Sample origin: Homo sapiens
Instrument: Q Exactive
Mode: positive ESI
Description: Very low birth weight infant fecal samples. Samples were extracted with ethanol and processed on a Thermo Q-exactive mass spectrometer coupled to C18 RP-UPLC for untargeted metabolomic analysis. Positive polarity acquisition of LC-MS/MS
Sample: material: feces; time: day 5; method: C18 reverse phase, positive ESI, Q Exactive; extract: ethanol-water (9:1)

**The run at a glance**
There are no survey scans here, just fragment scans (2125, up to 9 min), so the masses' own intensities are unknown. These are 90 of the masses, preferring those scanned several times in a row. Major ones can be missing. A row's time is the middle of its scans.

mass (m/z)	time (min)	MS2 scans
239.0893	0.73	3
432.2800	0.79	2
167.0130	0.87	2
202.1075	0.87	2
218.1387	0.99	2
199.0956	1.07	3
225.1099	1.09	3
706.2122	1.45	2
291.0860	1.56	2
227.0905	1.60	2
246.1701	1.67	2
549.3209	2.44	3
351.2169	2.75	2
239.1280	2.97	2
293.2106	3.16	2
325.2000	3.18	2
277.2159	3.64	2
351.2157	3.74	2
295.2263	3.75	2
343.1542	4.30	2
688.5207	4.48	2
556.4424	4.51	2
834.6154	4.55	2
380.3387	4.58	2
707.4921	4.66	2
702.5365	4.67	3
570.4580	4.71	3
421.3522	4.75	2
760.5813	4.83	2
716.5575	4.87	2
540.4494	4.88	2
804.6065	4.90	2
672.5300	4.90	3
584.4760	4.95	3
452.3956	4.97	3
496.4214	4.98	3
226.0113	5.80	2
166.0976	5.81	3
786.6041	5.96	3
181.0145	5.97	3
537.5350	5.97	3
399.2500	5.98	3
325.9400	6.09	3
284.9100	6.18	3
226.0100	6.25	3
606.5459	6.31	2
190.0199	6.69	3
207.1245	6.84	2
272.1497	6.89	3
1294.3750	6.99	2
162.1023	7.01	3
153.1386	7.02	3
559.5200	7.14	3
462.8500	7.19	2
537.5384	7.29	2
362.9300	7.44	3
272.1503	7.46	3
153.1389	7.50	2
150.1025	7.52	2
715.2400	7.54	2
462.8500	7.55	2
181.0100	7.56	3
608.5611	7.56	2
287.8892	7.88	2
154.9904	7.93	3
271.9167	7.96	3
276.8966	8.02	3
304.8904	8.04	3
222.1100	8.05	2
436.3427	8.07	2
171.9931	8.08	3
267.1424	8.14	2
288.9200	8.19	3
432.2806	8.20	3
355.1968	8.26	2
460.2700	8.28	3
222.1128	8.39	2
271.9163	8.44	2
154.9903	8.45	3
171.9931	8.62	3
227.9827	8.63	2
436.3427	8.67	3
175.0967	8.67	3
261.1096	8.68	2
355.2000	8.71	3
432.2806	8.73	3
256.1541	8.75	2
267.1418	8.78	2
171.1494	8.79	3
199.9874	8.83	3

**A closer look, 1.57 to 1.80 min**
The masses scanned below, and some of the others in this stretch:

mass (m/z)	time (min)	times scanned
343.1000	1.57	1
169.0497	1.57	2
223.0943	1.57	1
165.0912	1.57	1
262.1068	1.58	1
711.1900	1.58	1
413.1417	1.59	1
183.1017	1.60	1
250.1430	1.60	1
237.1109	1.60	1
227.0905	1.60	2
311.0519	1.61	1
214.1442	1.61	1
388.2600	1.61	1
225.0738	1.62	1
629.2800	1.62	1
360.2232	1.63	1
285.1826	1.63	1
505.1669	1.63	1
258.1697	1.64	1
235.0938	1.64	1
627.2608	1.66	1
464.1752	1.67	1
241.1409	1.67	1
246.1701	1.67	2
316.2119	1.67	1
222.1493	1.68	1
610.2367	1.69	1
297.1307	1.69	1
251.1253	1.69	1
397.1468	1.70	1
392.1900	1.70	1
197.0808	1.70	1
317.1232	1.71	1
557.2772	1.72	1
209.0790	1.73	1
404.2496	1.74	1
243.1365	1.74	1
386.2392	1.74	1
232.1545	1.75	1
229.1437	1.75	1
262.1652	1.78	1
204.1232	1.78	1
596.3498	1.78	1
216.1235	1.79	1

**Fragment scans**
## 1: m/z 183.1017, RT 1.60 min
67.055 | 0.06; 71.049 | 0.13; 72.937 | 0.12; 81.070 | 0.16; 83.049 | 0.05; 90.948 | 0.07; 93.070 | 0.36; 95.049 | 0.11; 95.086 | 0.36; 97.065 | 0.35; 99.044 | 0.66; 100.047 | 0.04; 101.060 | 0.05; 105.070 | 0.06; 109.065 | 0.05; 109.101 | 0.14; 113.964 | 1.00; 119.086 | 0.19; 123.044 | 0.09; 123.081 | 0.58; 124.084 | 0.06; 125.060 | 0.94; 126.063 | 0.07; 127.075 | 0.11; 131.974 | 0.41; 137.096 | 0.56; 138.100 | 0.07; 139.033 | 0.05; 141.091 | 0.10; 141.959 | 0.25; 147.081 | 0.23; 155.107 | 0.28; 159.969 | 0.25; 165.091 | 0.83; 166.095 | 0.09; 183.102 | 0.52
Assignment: Likely formula C10H14O3 ([M+H]+, ion C10H15O3+). (p = 0.85).
Peaks: 183.102 = precursor; 165.091 = C10H13O2+ loss of H2O; 155.107 = C9H15O2+ loss of CO; 147.081 = C10H11O+ loss of 2 H2O; 141.091 = C8H13O2+ loss of C2H2O; 137.096 = C9H13O+ loss of CH2O2; 127.075 = C7H11O2+ loss of C3H4O; 125.060 = C7H9O2+ loss of C3H6O; 123.081 = C8H11O+ loss of C2H4O2; 123.044 = C7H7O2+ loss of C3H8O; 119.086 = C9H11+ loss of CH2O2 + H2O; 109.101 = C8H13+ loss of C2H2O3; 109.065 = C7H9O+ loss of C3H6O2; 105.070 = C8H9+ loss of C2H6O3; 101.060 = C5H9O2+ loss of C5H6O; 99.044 = C5H7O2+ loss of C5H8O; 97.065 = C6H9O+ loss of C4H6O2; 95.086 = C7H11+ loss of C3H4O3; 95.049 = C6H7O+ loss of C4H8O2; 93.070 = C7H9+ loss of C3H6O3; 83.049 = C5H7O+ loss of C5H8O2; 81.070 = C6H9+ loss of C4H6O3; 71.049 = C4H7O+ loss of C6H8O2; 67.055 = C5H7+ loss of C5H8O3

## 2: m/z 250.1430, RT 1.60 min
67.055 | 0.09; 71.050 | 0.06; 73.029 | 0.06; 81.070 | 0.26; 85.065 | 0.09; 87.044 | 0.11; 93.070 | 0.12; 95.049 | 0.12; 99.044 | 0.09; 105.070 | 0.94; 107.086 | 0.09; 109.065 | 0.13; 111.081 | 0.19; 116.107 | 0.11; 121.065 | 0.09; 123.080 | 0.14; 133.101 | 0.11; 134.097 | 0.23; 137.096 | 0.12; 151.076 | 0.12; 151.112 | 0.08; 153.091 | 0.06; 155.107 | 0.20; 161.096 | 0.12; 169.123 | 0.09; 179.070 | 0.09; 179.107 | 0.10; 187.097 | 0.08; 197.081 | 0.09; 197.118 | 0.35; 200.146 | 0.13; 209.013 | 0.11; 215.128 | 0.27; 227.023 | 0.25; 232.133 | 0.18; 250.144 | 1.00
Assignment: Ion formula probably C14H20NO3+. (p = 0.57).
Peaks: 250.144 = precursor; 232.133 = C14H18NO2+ loss of H2O; 197.118 = C11H17O3+ loss of C3H3N; 179.107 = C11H15O2+ loss of C3H5NO; 179.070 = C10H11O3+ loss of C4H9N; 169.123 = C10H17O2+ loss of C4H3NO; 161.096 = C11H13O+ loss of C3H7NO2; 155.107 = C9H15O2+ loss of C5H5NO; 153.091 = C9H13O2+ loss of C5H7NO; 151.112 = C10H15O+ loss of C4H5NO2; 151.076 = C9H11O2+ loss of C5H9NO; 137.096 = C9H13O+ loss of C5H7NO2; 134.097 = C9H12N+ loss of C5H8O3; 133.101 = C10H13+ loss of C4H7NO3; 123.080 = C8H11O+ loss of C6H9NO2; 121.065 = C8H9O+ loss of C6H11NO2; 116.107 = C6H14NO+ loss of C8H6O2; 111.081 = C7H11O+ loss of C7H9NO2; 109.065 = C7H9O+ loss of C7H11NO2; 107.086 = C8H11+ loss of C6H9NO3; 105.070 = C8H9+ loss of C6H11NO3; 99.044 = C5H7O2+ loss of C9H13NO; 95.049 = C6H7O+ loss of C8H13NO2; 93.070 = C7H9+ loss of C7H11NO3; 87.044 = C4H7O2+ loss of C10H13NO; 85.065 = C5H9O+ loss of C9H11NO2; 81.070 = C6H9+ loss of C8H11NO3; 73.029 = C3H5O2+ loss of C11H15NO; 71.050 = C4H7O+ loss of C10H13NO2; 67.055 = C5H7+ loss of C9H13NO3

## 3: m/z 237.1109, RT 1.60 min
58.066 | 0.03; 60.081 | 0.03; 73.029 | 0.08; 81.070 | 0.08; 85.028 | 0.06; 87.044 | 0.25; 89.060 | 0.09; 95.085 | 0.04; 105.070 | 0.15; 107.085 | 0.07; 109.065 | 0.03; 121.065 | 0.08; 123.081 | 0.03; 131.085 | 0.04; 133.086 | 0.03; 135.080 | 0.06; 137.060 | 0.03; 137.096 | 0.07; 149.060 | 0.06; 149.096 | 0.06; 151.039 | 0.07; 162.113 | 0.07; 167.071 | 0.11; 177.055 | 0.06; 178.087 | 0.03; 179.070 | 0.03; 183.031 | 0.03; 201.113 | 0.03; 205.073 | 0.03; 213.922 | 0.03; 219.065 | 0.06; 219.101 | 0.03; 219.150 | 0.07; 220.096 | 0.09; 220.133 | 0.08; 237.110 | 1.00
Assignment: Likely formula C11H18O4 ([M+Na]+, ion C11H18NaO4+). This scan alone may not settle the call. (p = 0.80).
Peaks: 237.110 = precursor; 201.113 = C10H17O4+ loss of CHNa; 167.071 = C9H11O3+; 149.096 = C10H13O+; 149.060 = C9H9O2+; 137.096 = C9H13O+ loss of C2H5NaO3; 137.060 = C8H9O2+; 135.080 = C9H11O+; 133.086 = C6H13O3+ loss of C5H5NaO; 131.085 = C10H11+; 123.081 = C8H11O+ loss of C3H7NaO3; 121.065 = C8H9O+; 109.065 = C7H9O+ loss of C4H9NaO3; 107.085 = C8H11+ loss of C3H7NaO4; 105.070 = C8H9+; 95.085 = C7H11+ loss of C4H7NaO4; 89.060 = C4H9O2+ loss of C7H9NaO2; 87.044 = C4H7O2+ loss of C7H11NaO2; 85.028 = C4H5O2+ loss of C7H13NaO2; 81.070 = C6H9+ loss of C5H9NaO4; 73.029 = C3H5O2+ loss of C8H13NaO2

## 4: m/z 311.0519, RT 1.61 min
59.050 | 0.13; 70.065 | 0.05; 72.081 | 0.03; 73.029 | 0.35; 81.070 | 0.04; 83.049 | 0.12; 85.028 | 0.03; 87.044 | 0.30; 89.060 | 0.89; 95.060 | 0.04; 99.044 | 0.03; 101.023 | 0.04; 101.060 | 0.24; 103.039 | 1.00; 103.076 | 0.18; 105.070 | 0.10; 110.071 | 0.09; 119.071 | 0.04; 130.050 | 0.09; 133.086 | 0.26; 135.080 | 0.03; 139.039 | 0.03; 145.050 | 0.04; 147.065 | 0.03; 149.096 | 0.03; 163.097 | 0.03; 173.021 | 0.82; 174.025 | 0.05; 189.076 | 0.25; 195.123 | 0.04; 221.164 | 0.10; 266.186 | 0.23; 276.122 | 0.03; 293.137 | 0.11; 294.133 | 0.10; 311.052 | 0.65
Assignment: Likely formula C15H12O6 ([M+Na]+, ion C15H12NaO6+). Another ion of the same compound would help confirm this. (p = 0.71).
Peaks: 311.052 = precursor; 173.021 = C8H6NaO3+ loss of C7H6O3; 105.070 = C8H9+; 103.039 = C4H7O3+; 101.023 = C4H5O3+; 87.044 = C4H7O2+; 83.049 = C5H7O+; 73.029 = C3H5O2+; 59.050 = C3H7O+

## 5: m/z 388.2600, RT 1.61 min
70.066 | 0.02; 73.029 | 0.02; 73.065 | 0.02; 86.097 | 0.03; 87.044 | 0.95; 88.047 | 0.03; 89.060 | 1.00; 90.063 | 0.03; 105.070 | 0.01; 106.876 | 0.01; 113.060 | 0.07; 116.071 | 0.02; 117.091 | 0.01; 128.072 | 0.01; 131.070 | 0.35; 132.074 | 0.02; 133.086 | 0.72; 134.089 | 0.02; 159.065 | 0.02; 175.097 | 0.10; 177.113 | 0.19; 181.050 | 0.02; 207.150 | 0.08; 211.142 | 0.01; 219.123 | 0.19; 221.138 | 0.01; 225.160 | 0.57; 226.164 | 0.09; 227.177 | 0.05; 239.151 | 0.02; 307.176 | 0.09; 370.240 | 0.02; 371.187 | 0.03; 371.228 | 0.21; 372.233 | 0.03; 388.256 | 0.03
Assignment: Fragments with one fitting formula: 89.060 C4H9O2+, 87.044 C4H7O2+. Often a marker: 89.060 (polyethylene glycol unit); isomers are possible. Ranked ion formulas (unconfirmed): C20H39NO4P+ 0.15. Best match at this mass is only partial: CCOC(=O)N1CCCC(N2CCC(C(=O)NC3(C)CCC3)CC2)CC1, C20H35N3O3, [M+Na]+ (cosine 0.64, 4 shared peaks).

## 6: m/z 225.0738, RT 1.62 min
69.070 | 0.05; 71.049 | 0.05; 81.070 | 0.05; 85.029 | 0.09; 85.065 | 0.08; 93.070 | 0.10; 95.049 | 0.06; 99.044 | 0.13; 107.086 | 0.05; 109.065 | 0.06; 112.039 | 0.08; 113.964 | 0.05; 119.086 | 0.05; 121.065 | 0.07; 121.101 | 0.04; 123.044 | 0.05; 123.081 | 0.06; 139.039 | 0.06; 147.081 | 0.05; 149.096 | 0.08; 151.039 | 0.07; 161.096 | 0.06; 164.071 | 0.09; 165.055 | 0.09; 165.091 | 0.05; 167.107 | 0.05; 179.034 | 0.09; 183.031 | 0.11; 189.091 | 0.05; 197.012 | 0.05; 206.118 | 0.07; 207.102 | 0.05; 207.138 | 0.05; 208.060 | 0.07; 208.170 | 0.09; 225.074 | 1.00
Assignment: Likely formula C9H14O5 ([M+Na]+, ion C9H14NaO5+). This scan alone may not settle the call. (p = 0.72).
Peaks: 225.074 = precursor; 165.055 = C9H9O3+; 151.039 = C8H7O3+; 139.039 = C7H7O3+; 123.081 = C8H11O+ loss of CH3NaO4; 123.044 = C7H7O2+; 121.065 = C8H9O+; 109.065 = C7H9O+ loss of C2H5NaO4; 107.086 = C8H11+ loss of CH3NaO5; 99.044 = C5H7O2+ loss of C4H7NaO3; 95.049 = C6H7O+ loss of C3H7NaO4; 93.070 = C7H9+ loss of C2H5NaO5; 85.065 = C5H9O+ loss of C4H5NaO4; 85.029 = C4H5O2+ loss of C5H9NaO3; 81.070 = C6H9+ loss of C3H5NaO5; 71.049 = C4H7O+ loss of C5H7NaO4; 69.070 = C5H9+ loss of C4H5NaO5

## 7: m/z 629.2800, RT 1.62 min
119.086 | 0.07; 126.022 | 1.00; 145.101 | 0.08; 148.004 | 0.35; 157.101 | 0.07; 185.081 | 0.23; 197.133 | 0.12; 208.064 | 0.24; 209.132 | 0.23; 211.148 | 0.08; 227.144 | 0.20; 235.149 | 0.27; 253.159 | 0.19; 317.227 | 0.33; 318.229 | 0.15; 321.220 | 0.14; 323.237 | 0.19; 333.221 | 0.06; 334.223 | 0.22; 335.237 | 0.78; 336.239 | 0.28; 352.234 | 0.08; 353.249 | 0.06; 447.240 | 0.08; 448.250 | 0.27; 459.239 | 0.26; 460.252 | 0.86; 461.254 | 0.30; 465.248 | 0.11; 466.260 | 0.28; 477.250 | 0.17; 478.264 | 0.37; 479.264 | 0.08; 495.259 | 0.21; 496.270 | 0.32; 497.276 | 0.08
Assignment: Ion formula probably C26H49N2O11S2+. (p = 0.51).
Peaks: 466.260 = C25H40NO5S+; 460.252 = C22H38NO9+ loss of C4H11NO2S2; 448.250 = C25H38NO4S+; 227.144 = C16H19O+; 211.148 = C16H19+; 208.064 = C7H14NO4S+; 197.133 = C15H17+; 185.081 = C9H13O4+; 157.101 = C12H13+; 145.101 = C11H13+; 126.022 = C2H8NO3S+; 119.086 = C9H11+

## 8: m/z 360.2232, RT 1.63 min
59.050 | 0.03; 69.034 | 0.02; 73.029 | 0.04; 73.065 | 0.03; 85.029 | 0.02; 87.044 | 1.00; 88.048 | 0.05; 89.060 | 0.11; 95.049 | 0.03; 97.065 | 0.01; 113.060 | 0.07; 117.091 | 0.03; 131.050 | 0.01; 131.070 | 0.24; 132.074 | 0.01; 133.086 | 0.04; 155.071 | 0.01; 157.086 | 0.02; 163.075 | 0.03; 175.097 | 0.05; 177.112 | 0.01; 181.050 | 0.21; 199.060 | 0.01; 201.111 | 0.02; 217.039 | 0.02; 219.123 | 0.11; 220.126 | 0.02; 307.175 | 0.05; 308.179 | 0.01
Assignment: Ion formula probably C14H34NO9+. (p = 0.58).
Peaks: 307.175 = C14H27O7+ loss of 2 H2O + NH3; 181.050 = C9H9O4+; 175.097 = C8H15O4+; 133.086 = C6H13O3+; 131.070 = C6H11O3+; 113.060 = C6H9O2+; 89.060 = C4H9O2+; 87.044 = C4H7O2+

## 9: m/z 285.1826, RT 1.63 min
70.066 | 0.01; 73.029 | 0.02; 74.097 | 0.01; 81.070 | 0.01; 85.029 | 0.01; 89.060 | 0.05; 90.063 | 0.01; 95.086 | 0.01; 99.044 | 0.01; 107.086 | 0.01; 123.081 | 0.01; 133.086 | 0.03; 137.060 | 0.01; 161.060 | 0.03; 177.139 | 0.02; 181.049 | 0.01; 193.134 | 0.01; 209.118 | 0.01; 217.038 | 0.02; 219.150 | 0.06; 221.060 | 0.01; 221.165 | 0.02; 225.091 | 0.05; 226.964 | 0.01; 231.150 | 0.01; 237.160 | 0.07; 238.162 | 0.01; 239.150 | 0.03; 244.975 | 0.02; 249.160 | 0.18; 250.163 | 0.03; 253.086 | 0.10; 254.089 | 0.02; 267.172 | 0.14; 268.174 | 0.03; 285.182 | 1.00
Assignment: Mass differences fit H2O to 267.172, 2 H2O to 249.160. Fragments with one fitting formula: 89.060 C4H9O2+, 85.029 C4H5O2+, 74.097 C4H12N+, 73.029 C3H5O2+. Often a marker: 89.060 (polyethylene glycol unit); isomers are possible.

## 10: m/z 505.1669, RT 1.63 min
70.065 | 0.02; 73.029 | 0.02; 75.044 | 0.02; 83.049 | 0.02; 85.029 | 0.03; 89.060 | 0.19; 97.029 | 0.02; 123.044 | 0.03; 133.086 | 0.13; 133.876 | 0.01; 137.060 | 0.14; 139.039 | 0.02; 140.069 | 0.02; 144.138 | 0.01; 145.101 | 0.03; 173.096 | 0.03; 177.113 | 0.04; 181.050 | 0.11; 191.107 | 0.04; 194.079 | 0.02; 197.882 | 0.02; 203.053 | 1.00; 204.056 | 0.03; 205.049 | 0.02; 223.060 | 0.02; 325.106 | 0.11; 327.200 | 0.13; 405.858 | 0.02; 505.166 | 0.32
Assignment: [M+Na]+ of C23H30O11; probably Hovetrichoside A, COc1cc(C(CO)C(OC2OC(CO)C(O)C(O)C2O)c2ccc(O)c(OC)c2)ccc1O or a near isomer. (p = 0.88). Likely class: Stilbenes.
Structure candidates for C23H30O11 [M+Na]+, most likely first: Hovetrichoside A, COc1cc(C(CO)C(OC2OC(CO)C(O)C(O)C2O)c2ccc(O)c(OC)c2)ccc1O 24%; none of these 76%
Peaks: 505.166 = precursor; 325.106 = C17H18NaO5+ loss of C6H12O6; 203.053 = C6H12NaO6+; 181.050 = C9H9O4+; 137.060 = C8H9O2+; 133.086 = C6H13O3+; 89.060 = C4H9O2+

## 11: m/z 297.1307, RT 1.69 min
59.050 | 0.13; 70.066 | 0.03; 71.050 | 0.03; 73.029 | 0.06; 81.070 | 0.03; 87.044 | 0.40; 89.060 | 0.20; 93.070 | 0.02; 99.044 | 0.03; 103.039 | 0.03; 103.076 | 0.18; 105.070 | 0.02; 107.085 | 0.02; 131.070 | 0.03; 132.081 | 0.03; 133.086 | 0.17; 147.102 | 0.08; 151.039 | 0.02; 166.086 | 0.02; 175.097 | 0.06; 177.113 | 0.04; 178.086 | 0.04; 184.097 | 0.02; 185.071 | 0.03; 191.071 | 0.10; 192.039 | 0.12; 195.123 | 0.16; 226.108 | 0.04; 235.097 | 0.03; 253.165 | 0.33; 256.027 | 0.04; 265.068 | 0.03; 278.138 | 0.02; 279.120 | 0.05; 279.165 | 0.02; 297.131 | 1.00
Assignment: Likely formula C13H22O6 ([M+Na]+, ion C13H22NaO6+). This scan alone may not settle the call. (p = 0.88).
Peaks: 297.131 = precursor; 279.120 = C13H20NaO5+ loss of H2O; 195.123 = C8H19O5+ loss of C5H3NaO; 191.071 = C11H11O3+; 177.113 = C8H17O4+ loss of C5H5NaO2; 175.097 = C8H15O4+ loss of C5H7NaO2; 151.039 = C8H7O3+; 147.102 = C7H15O3+ loss of C6H7NaO3; 133.086 = C6H13O3+ loss of C7H9NaO3; 131.070 = C6H11O3+ loss of C7H11NaO3; 105.070 = C8H9+; 103.076 = C5H11O2+ loss of C8H11NaO4; 103.039 = C4H7O3+ loss of C9H15NaO3; 99.044 = C5H7O2+ loss of C8H15NaO4; 93.070 = C7H9+; 89.060 = C4H9O2+; 87.044 = C4H7O2+; 81.070 = C6H9+; 73.029 = C3H5O2+; 71.050 = C4H7O+; 59.050 = C3H7O+

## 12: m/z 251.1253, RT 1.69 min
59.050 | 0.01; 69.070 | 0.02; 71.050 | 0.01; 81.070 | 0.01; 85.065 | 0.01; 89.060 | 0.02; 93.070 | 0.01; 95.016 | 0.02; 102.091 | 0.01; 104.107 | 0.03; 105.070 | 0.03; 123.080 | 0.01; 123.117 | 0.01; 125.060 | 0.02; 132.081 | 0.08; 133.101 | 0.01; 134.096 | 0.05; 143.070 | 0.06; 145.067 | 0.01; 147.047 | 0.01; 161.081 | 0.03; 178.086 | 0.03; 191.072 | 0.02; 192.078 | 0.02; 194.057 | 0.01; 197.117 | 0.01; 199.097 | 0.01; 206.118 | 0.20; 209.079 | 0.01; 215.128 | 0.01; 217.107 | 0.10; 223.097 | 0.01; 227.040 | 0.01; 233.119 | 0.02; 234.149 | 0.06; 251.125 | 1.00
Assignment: Ion formula probably C12H20NaO4+.

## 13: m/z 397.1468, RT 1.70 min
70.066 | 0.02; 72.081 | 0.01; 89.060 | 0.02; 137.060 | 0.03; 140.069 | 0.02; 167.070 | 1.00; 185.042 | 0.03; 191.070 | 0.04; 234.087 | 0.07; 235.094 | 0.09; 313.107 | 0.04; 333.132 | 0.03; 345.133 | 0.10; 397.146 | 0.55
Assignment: Tentatively Dihydrosyringin, COc1cc(CCCO)cc(OC)c1OC1OC(CO)C(O)C(O)C1O or a related isomer (C17H26O9, [M+Na]+). (p = 0.51).
Structure candidates for C17H26O9 [M+Na]+, most likely first: Dihydrosyringin, COc1cc(CCCO)cc(OC)c1OC1OC(CO)C(O)C(O)C1O 41%; none of these 59%
Peaks: 397.146 = precursor; 235.094 = C11H16NaO4+ loss of C6H10O5; 167.070 = C9H11O3+

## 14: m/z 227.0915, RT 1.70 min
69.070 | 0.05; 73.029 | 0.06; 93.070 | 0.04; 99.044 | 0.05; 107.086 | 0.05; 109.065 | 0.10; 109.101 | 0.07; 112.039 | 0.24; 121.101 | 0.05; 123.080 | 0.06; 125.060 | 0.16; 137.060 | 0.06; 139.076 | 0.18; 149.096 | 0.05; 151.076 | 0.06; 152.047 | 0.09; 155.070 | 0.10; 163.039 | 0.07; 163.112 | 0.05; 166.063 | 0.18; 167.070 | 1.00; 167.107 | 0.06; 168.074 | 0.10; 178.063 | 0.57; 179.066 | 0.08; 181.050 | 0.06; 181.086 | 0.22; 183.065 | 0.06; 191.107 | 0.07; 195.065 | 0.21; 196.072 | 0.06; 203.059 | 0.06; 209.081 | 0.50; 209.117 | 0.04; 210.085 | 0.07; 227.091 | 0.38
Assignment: The ion is C11H15O5+. (p = 1.00).
Peaks: 227.091 = precursor; 209.081 = C11H13O4+ loss of H2O; 195.065 = C10H11O4+ loss of CH4O; 183.065 = C9H11O4+ loss of C2H4O; 181.086 = C10H13O3+ loss of CH2O2; 181.050 = C9H9O4+ loss of C2H6O; 178.063 = C10H10O3+•; 167.070 = C9H11O3+ loss of C2H4O2; 166.063 = C9H10O3+•; 163.039 = C9H7O3+; 155.070 = C8H11O3+ loss of C3H4O2; 151.076 = C9H11O2+ loss of C2H4O3; 149.096 = C10H13O+ loss of CH2O4; 139.076 = C8H11O2+ loss of C3H4O3; 137.060 = C8H9O2+ loss of C3H6O3; 125.060 = C7H9O2+ loss of C4H6O3; 123.080 = C8H11O+ loss of C3H4O4; 121.101 = C9H13+ loss of C2H2O5; 109.101 = C8H13+ loss of C3H2O5; 109.065 = C7H9O+ loss of C4H6O4; 107.086 = C8H11+ loss of C3H4O5; 99.044 = C5H7O2+ loss of C6H8O3; 93.070 = C7H9+ loss of C4H6O5; 73.029 = C3H5O2+ loss of C8H10O3; 69.070 = C5H9+ loss of C6H6O5

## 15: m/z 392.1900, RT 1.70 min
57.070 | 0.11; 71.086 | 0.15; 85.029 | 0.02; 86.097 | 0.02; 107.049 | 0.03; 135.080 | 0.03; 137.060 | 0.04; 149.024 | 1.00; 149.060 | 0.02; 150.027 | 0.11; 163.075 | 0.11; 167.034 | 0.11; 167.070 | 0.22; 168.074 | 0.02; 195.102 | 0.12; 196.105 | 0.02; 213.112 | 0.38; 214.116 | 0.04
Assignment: Comes out with scan 13, and together they fit one molecule, C17H26O9, as [M+Na]+ there and [M+NH4]+ here. Tentatively Dihydrosyringin, COc1cc(CCCO)cc(OC)c1OC1OC(CO)C(O)C(O)C1O or a related isomer (C17H26O9, [M+NH4]+). (p = 0.52).
Structure candidates for C17H26O9 [M+NH4]+, most likely first: Dihydrosyringin, COc1cc(CCCO)cc(OC)c1OC1OC(CO)C(O)C(O)C1O 34%; none of these 66%
Peaks: 213.112 = C11H17O4+ loss of C6H13NO5; 195.102 = C11H15O3+ loss of C6H15NO6; 167.070 = C9H11O3+; 167.034 = C8H7O4+; 163.075 = C10H11O2+; 149.024 = C8H5O3+; 137.060 = C8H9O2+; 71.086 = C5H11+; 57.070 = C4H9+

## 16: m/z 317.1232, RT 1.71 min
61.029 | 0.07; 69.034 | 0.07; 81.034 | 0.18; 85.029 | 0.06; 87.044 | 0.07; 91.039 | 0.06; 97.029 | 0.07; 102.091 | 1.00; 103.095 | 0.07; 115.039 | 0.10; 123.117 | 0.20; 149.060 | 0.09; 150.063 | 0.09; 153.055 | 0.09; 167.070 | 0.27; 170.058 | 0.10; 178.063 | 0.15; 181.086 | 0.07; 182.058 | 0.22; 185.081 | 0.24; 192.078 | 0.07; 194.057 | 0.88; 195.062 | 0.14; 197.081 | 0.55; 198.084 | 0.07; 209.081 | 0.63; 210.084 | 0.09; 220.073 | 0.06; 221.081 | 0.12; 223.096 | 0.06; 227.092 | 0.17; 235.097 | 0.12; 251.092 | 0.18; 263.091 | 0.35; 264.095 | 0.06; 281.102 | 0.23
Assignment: Likely formula C14H20O8 ([M+H]+, ion C14H21O8+). (p = 0.95).
Peaks: 281.102 = C14H17O6+ loss of 2 H2O; 263.091 = C14H15O5+ loss of 3 H2O; 251.092 = C13H15O5+; 235.097 = C13H15O4+; 227.092 = C11H15O5+ loss of C3H6O3; 223.096 = C12H15O4+ loss of C2H6O4; 221.081 = C12H13O4+; 209.081 = C11H13O4+ loss of C3H8O4; 197.081 = C10H13O4+ loss of C4H8O4; 194.057 = C10H10O4+•; 185.081 = C9H13O4+ loss of C5H8O4; 182.058 = C9H10O4+•; 181.086 = C10H13O3+ loss of C4H8O5; 178.063 = C10H10O3+•; 170.058 = C8H10O4+•; 167.070 = C9H11O3+ loss of C5H10O5; 153.055 = C8H9O3+ loss of C6H12O5; 149.060 = C9H9O2+ loss of C5H12O6; 123.117 = C9H15+ loss of C5H6O8; 115.039 = C5H7O3+; 97.029 = C5H5O2+; 91.039 = C3H7O3+; 87.044 = C4H7O2+; 85.029 = C4H5O2+; 81.034 = C5H5O+; 69.034 = C4H5O+; 61.029 = C2H5O2+

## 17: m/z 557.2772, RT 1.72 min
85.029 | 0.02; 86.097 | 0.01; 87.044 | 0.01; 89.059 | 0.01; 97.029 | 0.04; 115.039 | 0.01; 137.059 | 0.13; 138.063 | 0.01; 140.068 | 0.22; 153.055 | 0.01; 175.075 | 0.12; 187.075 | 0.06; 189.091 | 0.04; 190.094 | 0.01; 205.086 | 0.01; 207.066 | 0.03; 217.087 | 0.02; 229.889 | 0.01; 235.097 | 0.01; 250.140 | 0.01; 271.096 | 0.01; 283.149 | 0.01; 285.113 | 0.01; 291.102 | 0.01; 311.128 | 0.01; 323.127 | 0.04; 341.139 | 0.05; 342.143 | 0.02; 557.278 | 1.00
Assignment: Fragments with one fitting formula: 115.039 C5H7O3+, 85.029 C4H5O2+.

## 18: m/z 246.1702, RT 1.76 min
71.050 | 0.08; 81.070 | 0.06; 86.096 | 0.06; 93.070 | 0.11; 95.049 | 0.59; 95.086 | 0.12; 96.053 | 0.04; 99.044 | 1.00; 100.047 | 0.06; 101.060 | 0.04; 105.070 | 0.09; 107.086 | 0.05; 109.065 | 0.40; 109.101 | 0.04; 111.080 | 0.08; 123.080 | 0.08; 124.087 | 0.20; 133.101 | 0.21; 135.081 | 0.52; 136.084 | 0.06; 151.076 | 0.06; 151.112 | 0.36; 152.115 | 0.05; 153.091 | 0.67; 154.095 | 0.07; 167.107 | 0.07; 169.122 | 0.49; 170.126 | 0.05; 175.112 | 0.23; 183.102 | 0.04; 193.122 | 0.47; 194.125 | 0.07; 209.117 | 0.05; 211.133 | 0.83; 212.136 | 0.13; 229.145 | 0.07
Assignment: Likely formula C12H20O4 ([M+NH4]+, ion C12H24NO4+). (p = 0.98).
Peaks: 229.145 = C12H21O4+ loss of NH3; 211.133 = C12H19O3+ loss of H2O + NH3; 193.122 = C12H17O2+ loss of 2 H2O + NH3; 183.102 = C10H15O3+; 175.112 = C12H15O+; 169.122 = C10H17O2+ loss of C2H7NO2; 167.107 = C10H15O2+; 153.091 = C9H13O2+; 151.112 = C10H15O+; 151.076 = C9H11O2+; 135.081 = C9H11O+; 133.101 = C10H13+; 123.080 = C8H11O+; 111.080 = C7H11O+ loss of C5H13NO3; 109.101 = C8H13+ loss of C4H11NO4; 109.065 = C7H9O+; 107.086 = C8H11+; 105.070 = C8H9+; 101.060 = C5H9O2+ loss of C7H15NO2; 99.044 = C5H7O2+ loss of C7H17NO2; 95.086 = C7H11+ loss of C5H13NO4; 95.049 = C6H7O+; 93.070 = C7H9+; 81.070 = C6H9+ loss of C6H15NO4; 71.050 = C4H7O+ loss of C8H17NO3

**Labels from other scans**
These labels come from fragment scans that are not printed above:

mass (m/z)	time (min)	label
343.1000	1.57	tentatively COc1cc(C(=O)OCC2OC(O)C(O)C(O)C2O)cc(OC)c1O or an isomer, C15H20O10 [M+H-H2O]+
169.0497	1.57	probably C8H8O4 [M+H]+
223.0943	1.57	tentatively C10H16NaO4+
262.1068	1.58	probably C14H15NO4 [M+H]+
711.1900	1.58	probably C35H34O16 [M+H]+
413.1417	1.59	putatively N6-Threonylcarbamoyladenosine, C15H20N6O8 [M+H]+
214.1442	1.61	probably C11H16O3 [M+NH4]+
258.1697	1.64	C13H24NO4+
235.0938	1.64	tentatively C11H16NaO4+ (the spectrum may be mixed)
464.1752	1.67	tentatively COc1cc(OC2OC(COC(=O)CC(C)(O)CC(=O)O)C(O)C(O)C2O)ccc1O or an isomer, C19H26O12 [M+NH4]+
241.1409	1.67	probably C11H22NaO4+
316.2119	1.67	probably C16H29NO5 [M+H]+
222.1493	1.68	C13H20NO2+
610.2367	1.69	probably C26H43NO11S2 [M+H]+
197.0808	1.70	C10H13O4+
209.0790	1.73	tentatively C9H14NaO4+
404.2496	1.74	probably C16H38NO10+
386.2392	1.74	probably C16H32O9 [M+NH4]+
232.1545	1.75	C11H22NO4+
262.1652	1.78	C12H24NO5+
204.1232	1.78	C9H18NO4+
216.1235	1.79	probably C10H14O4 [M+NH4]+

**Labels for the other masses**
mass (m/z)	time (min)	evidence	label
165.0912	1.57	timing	probably [M+H-H2O]+ of the molecule that gives 183.1017 (C10H14O3)
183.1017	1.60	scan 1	probably C10H14O3 [M+H]+
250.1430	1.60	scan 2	tentatively C14H20NO3+
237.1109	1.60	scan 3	probably C11H18O4 [M+Na]+
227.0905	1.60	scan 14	C11H15O5+
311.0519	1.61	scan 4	probably C15H12O6 [M+Na]+
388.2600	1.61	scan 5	no label
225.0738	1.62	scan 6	probably C9H14O5 [M+Na]+
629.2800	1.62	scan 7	tentatively C26H49N2O11S2+
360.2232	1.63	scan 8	tentatively C14H34NO9+
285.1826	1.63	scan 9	no label
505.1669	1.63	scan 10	likely Hovetrichoside A or an isomer, C23H30O11 [M+Na]+
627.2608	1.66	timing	probably [M+NH4]+ of the molecule that gives 610.2367 (C26H43NO11S2)
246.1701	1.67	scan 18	probably C12H20O4 [M+NH4]+
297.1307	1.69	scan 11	probably C13H22O6 [M+Na]+
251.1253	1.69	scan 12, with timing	probably [M+Na]+ of the molecule that gives 246.1701 (C12H20O4)
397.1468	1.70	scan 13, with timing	probably [M+Na]+ of the molecule that gives 392.1900 (tentatively Dihydrosyringin or an isomer)
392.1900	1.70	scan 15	tentatively Dihydrosyringin or an isomer, C17H26O9 [M+NH4]+
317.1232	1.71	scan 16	probably C14H20O8 [M+H]+
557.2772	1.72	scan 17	no label
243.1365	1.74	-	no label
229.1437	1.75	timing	probably [M+H]+ of the molecule that gives 246.1701 (C12H20O4)
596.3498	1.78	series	likely a PEG-type polymer or detergent, in a series 44.026 Da apart in neutral mass

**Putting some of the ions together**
- At 1.60 min, 2 masses probably come from one molecule, C10H14O3: 183.1017 [M+H]+ and 165.0912 [M+H-H2O]+.
- At 1.67 min, 3 masses probably come from one molecule, C12H20O4: 246.1701 [M+NH4]+, 229.1437 [M+H]+ and 251.1253 [M+Na]+.
- At 1.69 min, 2 masses probably come from one molecule, C26H43NO11S2: 610.2367 [M+H]+ and 627.2608 [M+NH4]+.
- At 1.70 min, 2 masses probably come from one molecule, tentatively Dihydrosyringin or an isomer (C17H26O9): 392.1900 [M+NH4]+ and 397.1468 [M+Na]+.